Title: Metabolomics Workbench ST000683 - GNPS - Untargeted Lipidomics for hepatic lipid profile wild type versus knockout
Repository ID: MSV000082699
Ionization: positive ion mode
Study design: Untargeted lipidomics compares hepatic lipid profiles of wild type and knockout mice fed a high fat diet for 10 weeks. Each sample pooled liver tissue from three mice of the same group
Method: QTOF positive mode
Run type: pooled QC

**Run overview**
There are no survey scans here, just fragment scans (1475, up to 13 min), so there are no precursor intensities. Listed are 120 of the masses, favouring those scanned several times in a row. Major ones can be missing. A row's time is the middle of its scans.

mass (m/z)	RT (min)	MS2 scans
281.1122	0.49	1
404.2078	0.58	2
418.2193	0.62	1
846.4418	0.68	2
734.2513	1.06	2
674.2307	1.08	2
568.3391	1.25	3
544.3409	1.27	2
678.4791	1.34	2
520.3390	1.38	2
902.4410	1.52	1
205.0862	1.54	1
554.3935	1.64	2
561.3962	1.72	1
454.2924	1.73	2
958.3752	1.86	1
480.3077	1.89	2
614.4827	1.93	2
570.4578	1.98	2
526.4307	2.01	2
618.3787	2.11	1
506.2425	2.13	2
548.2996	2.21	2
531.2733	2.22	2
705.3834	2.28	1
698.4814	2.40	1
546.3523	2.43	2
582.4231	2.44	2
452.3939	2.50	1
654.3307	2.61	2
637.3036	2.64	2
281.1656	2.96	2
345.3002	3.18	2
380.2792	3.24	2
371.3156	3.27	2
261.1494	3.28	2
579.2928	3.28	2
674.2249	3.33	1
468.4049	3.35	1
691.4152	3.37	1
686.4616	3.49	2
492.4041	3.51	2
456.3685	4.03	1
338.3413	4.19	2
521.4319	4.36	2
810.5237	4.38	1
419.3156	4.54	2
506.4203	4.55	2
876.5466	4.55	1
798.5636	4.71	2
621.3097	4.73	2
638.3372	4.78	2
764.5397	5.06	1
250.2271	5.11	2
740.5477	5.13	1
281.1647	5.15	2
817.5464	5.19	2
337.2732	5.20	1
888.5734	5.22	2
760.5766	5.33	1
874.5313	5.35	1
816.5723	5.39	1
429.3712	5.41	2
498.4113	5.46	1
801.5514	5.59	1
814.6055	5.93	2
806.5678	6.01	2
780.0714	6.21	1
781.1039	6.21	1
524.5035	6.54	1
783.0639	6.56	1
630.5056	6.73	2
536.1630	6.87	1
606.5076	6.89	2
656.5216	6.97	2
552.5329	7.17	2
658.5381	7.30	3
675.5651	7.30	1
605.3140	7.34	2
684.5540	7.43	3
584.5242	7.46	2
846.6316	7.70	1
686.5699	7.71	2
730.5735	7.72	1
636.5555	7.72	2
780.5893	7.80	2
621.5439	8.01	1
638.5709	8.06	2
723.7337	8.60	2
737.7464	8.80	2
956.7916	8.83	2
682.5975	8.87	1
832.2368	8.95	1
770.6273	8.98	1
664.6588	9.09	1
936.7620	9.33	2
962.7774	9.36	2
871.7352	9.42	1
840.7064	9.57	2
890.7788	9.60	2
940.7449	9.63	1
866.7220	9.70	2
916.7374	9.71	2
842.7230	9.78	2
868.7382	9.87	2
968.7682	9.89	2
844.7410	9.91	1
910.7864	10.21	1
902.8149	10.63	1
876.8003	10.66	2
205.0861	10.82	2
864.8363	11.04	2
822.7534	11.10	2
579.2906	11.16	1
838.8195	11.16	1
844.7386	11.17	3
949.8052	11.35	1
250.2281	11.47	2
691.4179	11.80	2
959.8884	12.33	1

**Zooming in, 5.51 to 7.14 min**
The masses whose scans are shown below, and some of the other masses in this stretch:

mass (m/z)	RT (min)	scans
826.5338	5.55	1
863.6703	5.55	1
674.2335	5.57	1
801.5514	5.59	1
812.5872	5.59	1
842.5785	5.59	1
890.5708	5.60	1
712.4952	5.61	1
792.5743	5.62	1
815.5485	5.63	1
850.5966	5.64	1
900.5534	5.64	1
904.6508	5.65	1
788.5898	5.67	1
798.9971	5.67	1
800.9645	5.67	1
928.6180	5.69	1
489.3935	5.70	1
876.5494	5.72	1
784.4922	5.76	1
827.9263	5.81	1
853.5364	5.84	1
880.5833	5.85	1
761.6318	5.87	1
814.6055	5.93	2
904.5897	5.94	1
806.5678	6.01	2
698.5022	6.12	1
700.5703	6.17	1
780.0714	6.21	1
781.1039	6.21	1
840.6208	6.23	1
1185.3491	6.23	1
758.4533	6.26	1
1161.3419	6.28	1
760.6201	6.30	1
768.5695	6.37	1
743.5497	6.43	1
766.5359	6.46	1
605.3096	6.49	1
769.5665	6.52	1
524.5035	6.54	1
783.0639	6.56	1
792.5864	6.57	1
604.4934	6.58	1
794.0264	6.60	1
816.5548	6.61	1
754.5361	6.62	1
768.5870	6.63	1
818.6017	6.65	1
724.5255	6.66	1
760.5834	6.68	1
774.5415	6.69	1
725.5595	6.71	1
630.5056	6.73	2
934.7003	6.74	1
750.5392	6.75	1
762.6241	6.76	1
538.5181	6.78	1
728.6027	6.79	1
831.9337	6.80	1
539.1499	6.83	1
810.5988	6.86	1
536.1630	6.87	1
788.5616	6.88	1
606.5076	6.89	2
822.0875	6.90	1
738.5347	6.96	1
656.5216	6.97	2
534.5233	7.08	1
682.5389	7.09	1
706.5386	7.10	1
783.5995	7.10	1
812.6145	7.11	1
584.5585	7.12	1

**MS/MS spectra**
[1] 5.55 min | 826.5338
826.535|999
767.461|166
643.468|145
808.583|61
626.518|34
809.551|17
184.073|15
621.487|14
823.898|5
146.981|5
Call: C46H78NNaO8P+; most likely C46H78NO8P as [M+Na]+. No structure assigned. Likely class: Glycerophospholipids.
Fragment ions: 767.461 C43H69NaO8P+; 826.535 precursor

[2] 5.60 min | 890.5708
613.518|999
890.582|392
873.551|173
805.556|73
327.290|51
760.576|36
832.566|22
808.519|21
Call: [M+NH4]+ of PI 37:4, C46H81O13P (rule-based lipid annotation). Only the total of carbons and double bonds is known.
Fragment ions: 327.290 C20H39O3+; 613.518 C40H69O4+; 873.551 C46H82O13P+; 890.582 precursor

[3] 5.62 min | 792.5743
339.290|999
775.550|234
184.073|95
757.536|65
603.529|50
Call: C42H83NO10P+; most likely C42H79O10P as [M+NH4]+. No structure assigned. Likely class: Glycerophospholipids.
Fragment ions: 184.073 C5H15NO4P+; 339.290 C21H39O3+; 757.536 C42H78O9P+; 775.550 C42H80O10P+

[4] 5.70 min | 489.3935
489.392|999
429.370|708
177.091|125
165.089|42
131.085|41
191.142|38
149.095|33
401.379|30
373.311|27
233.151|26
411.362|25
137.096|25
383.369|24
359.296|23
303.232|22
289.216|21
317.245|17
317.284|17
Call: The ion is C31H53O4+.

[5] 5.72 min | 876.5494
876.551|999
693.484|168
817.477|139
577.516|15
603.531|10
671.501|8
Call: C50H80NNaO8P+; most likely C50H80NO8P as [M+Na]+. No structure assigned. Likely class: Glycerophospholipids.
Fragment ions: 577.516 C35H70NaO4+; 603.531 C37H72NaO4+; 817.477 C47H71NaO8P+; 876.551 precursor

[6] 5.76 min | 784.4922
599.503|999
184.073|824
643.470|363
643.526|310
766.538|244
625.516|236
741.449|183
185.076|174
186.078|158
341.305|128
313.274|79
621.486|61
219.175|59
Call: Tentative composition C43H72NNaO8P+. Another ion of the same compound would help confirm this.
Fragment ions: 219.175 C15H23O+; 313.274 C19H37O3+; 341.305 C21H41O3+; 643.470 C41H64NaO4+; 741.449 C41H67NaO8P+

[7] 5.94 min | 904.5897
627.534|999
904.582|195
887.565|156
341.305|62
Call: C47H87NO13P+; most likely C47H83O13P as [M+NH4]+. No structure assigned. Likely class: Glycerophospholipids.
Fragment ions: 341.305 C21H41O3+; 627.534 C41H71O4+; 887.565 C47H84O13P+; 904.582 precursor

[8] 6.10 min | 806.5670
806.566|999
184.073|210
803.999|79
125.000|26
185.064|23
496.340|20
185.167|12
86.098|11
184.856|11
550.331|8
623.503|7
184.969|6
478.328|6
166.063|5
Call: PC 38:6, C46H80NO8P, [M+H]+; phosphatidylcholine by its class-specific fragments.
Fragment ions: 125.000 C2H6O4P+; 184.073 C5H15NO4P+; 806.566 precursor

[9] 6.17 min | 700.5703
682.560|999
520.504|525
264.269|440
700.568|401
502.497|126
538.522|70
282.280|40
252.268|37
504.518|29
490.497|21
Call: The fragments point to hexosylceramide: HexCer 18:1;O2/16:0, C40H77NO8, [M+H]+. Double-bond positions are not determined.
Fragment ions: 264.269 C18H34N+; 502.497 C34H64NO+; 520.504 C38H64+•; 538.522 C34H68NO3+; 682.560 C40H76NO7+; 700.568 precursor

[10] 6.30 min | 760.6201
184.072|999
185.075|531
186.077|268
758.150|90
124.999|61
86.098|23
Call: ether phosphatidylcholine; PC O-35:1; C43H86NO7P; [M+H]+.
Fragment ions: 124.999 C2H6O4P+

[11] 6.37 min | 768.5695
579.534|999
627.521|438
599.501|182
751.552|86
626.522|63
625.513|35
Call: phosphatidylglycerol (or its isomer BMP); PG 34:0; C40H79O10P; [M+NH4]+.
Fragment ions: 579.534 C37H71O4+; 599.501 C39H67O4+; 627.521 C37H71O7+; 751.552 C40H80O10P+

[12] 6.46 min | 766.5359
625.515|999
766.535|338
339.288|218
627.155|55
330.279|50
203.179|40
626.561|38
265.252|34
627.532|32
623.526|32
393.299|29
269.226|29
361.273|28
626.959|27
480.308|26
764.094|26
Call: Level 3: PE 38:5 | C43H76NO8P | [M+H]+. Only the total of carbons and double bonds is known.
Fragment ions: 330.279 C22H36NO+; 339.288 C21H39O3+; 766.535 precursor

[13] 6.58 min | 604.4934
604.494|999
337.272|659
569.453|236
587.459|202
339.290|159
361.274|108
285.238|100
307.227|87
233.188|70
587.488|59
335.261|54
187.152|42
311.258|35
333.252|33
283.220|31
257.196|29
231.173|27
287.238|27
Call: [M+NH4]+ of DG 16:3_18:2, C37H62O5 (rule-based lipid annotation).
Fragment ions: 287.238 C20H31O+; 307.227 C19H31O3+; 311.258 C19H35O3+; 337.272 C21H37O3+; 339.290 C21H39O3+; 361.274 C23H37O3+; 604.494 precursor

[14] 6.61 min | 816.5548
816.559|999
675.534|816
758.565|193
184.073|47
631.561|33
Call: Tentative composition C47H79NO8P+.
Fragment ions: 184.073 C5H15NO4P+; 675.534 C45H71O4+; 758.565 C46H79O6P+•; 816.559 precursor

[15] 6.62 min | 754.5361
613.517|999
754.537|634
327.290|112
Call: The ion is C42H77NO8P+. Likely class: Glycerophospholipids.
Fragment ions: 327.290 C20H39O3+; 613.517 C40H69O4+; 754.537 precursor

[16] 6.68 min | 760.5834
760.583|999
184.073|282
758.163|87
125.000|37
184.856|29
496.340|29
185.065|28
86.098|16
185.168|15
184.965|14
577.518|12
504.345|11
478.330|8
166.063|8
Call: Fragments are those of a phosphatidylcholine. Mass fits PC 34:1, C42H82NO8P, as [M+H]+.
Fragment ions: 125.000 C2H6O4P+; 184.073 C5H15NO4P+; 496.340 C24H51NO7P+; 504.345 C26H51NO6P+; 577.518 C37H69O4+; 760.583 precursor

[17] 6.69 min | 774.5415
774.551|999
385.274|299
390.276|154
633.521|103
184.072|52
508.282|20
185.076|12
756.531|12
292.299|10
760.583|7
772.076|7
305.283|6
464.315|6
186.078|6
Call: Precursor ion composition C45H77NO7P+; no structure assigned.
Fragment ions: 390.276 C20H41NO4P+; 508.282 C27H43NO6P+; 756.531 C45H75NO6P+; 774.551 precursor

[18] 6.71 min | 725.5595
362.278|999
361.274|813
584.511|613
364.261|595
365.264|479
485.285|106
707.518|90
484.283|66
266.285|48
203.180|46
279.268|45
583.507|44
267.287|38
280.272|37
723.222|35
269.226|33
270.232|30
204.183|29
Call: Candidate ion formulas, none certain: C41H78N2O6P+, score 0.13. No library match.

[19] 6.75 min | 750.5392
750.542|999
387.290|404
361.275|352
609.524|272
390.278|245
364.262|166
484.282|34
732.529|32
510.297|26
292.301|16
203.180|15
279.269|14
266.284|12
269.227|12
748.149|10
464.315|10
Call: C43H77NO7P+; most likely C43H76NO7P as [M+H]+. No structure assigned. Likely class: Glycerophospholipids.
Fragment ions: 361.275 C23H37O3+; 387.290 C25H39O3+; 484.282 C25H43NO6P+; 510.297 C27H45NO6P+; 609.524 C41H69O3+; 732.529 C43H75NO6P+; 750.542 precursor

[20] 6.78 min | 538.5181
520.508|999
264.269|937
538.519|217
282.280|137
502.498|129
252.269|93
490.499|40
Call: The fragments point to ceramide: Cer 18:1;O2/16:0, C34H67NO3, [M+H]+. Double-bond positions are not determined.
Fragment ions: 252.269 C17H34N+; 264.269 C18H34N+; 282.280 C18H36NO+; 490.499 C33H64NO+; 502.498 C34H64NO+; 520.508 C34H66NO2+; 538.519 precursor

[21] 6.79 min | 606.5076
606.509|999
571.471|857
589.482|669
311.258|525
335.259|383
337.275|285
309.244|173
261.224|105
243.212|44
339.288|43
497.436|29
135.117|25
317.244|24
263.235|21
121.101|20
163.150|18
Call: DG 34:4, C37H64O5, [M+NH4]+; diacylglycerol by its class-specific fragments.
Fragment ions: 243.212 C18H27+; 309.244 C19H33O3+; 311.258 C19H35O3+; 335.259 C21H35O3+; 337.275 C21H37O3+; 571.471 C37H63O4+; 589.482 C37H65O5+; 606.509 precursor

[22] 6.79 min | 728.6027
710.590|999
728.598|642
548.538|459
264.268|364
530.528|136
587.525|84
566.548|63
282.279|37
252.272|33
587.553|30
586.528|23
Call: hexosylceramide; HexCer 18:1;O2/18:0; C42H81NO8; [M+H]+.
Fragment ions: 264.268 C18H34N+; 530.528 C36H68NO+; 548.538 C36H70NO2+; 566.548 C36H72NO3+; 587.525 C35H71O6+; 710.590 C42H80NO7+; 728.598 precursor

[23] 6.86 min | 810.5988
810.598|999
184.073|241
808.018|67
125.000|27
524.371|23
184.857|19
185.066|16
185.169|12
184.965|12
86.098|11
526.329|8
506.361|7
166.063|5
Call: Fragments are those of a phosphatidylcholine. Mass fits PC 38:4, C46H84NO8P, as [M+H]+. Only the total of carbons and double bonds is known.
Fragment ions: 125.000 C2H6O4P+; 184.073 C5H15NO4P+; 524.371 C26H55NO7P+; 810.598 precursor

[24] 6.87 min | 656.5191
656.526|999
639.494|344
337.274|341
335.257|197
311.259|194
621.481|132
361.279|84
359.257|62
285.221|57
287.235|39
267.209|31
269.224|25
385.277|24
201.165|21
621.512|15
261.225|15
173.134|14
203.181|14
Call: The ion is C41H70NO5+. Likely class: Glycerolipids.
Fragment ions: 201.165 C15H21+; 203.181 C15H23+; 285.221 C20H29O+; 311.259 C19H35O3+; 335.257 C21H35O3+; 337.274 C21H37O3+; 359.257 C23H35O3+; 656.526 precursor

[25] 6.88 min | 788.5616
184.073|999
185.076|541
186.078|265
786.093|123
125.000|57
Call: Level 3: PC O-38:8 | C46H78NO7P | [M+H]+.
Fragment ions: 125.000 C2H6O4P+; 184.073 C5H15NO4P+

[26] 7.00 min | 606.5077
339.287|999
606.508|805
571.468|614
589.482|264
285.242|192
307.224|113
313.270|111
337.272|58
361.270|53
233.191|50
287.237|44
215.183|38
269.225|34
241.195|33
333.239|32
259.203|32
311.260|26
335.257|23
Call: The ion is C37H68NO5+. This scan alone may not settle the call.

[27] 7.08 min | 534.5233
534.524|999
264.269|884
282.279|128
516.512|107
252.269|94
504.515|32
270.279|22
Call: The ion is C35H68NO2+. Likely class: Sphingolipids.
Fragment ions: 252.269 C17H34N+; 264.269 C18H34N+; 282.279 C18H36NO+; 516.512 C35H66NO+; 534.524 precursor

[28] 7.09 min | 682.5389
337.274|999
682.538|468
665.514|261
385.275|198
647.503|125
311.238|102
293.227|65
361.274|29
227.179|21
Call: The fragments point to diacylglycerol: DG 18:2_22:6, C43H68O5, [M+NH4]+.
Fragment ions: 293.227 C22H29+; 311.238 C22H31O+; 337.274 C21H37O3+; 385.275 C25H37O3+; 647.503 C43H67O4+; 665.514 C43H69O5+; 682.538 precursor

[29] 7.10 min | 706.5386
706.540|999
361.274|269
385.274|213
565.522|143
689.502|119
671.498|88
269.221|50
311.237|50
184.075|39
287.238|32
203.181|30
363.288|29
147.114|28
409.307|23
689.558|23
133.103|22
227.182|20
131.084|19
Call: The ion is C45H72NO5+. Likely class: Glycerolipids.
Fragment ions: 184.075 C12H10NO+; 203.181 C15H23+; 287.238 C20H31O+; 311.237 C22H31O+; 361.274 C23H37O3+; 363.288 C23H39O3+; 385.274 C25H37O3+; 706.540 precursor

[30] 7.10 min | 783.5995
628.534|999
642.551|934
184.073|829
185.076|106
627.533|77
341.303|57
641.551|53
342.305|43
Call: Tentative composition C44H84N2O7P+.
Fragment ions: 184.073 C5H15NO4P+

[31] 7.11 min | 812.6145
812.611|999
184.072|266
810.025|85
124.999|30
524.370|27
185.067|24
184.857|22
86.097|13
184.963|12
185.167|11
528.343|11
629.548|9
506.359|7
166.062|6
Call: Lipid: PC 38:3 (C46H86NO8P, [M+H]+).
Fragment ions: 86.097 C5H12N+; 124.999 C2H6O4P+; 524.370 C26H55NO7P+; 528.343 C28H51NO6P+; 812.611 precursor

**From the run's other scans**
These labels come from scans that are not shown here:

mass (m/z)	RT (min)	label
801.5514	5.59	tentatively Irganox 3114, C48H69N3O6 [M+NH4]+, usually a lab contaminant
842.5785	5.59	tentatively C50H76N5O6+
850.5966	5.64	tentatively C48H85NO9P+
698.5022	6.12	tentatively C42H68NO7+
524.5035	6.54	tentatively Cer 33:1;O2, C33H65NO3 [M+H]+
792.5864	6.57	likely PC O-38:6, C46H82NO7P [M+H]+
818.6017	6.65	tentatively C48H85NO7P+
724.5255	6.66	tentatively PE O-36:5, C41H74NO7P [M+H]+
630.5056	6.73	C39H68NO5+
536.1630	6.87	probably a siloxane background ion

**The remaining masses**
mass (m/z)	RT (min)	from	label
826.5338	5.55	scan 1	probably C46H78NO8P [M+Na]+
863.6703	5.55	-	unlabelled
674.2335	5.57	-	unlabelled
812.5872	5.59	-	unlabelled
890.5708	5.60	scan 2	PI 37:4, C46H81O13P [M+NH4]+
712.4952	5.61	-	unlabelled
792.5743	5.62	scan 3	probably C42H79O10P [M+NH4]+
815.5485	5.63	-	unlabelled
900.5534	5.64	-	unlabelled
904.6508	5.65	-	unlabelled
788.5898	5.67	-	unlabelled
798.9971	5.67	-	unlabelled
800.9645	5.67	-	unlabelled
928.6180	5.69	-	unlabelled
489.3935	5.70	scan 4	probably C31H53O4+
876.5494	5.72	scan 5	probably C50H80NO8P [M+Na]+
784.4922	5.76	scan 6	tentatively C43H72NNaO8P+
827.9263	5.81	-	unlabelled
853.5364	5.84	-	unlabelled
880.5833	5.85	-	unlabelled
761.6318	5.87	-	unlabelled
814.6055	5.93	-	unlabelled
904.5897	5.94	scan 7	probably C47H83O13P [M+NH4]+
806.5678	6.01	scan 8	PC 38:6, C46H80NO8P [M+H]+
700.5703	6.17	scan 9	HexCer 18:1;O2/16:0, C40H77NO8 [M+H]+
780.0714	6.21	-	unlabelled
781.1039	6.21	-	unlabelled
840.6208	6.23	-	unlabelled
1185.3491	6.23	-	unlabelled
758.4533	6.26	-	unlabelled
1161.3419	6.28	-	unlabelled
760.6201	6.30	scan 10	PC O-35:1, C43H86NO7P [M+H]+
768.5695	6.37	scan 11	PG 34:0 or its isomer BMP, C40H79O10P [M+NH4]+
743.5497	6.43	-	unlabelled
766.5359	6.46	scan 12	PE 38:5, C43H76NO8P [M+H]+
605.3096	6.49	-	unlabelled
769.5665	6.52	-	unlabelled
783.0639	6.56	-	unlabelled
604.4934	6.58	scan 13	DG 16:3_18:2, C37H62O5 [M+NH4]+
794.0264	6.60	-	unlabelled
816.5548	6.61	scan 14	tentatively C47H79NO8P+
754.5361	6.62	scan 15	C42H77NO8P+
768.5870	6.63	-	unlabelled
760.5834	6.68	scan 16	PC 34:1, C42H82NO8P [M+H]+
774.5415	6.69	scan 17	C45H77NO7P+
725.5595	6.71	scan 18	unlabelled
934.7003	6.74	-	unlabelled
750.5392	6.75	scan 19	probably C43H76NO7P [M+H]+
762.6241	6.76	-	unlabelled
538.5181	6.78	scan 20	Cer 18:1;O2/16:0, C34H67NO3 [M+H]+
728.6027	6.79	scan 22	HexCer 18:1;O2/18:0, C42H81NO8 [M+H]+
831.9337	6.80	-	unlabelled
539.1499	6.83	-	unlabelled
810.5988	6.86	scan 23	PC 38:4, C46H84NO8P [M+H]+
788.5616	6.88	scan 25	PC O-38:8, C46H78NO7P [M+H]+
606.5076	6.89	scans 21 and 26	DG 34:4, C37H64O5 [M+NH4]+
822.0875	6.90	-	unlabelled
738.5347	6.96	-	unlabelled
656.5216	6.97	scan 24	C41H70NO5+
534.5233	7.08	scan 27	C35H68NO2+
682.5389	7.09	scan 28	DG 18:2_22:6, C43H68O5 [M+NH4]+
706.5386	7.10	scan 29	C45H72NO5+
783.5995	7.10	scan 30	tentatively C44H84N2O7P+
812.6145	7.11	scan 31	PC 38:3, C46H86NO8P [M+H]+
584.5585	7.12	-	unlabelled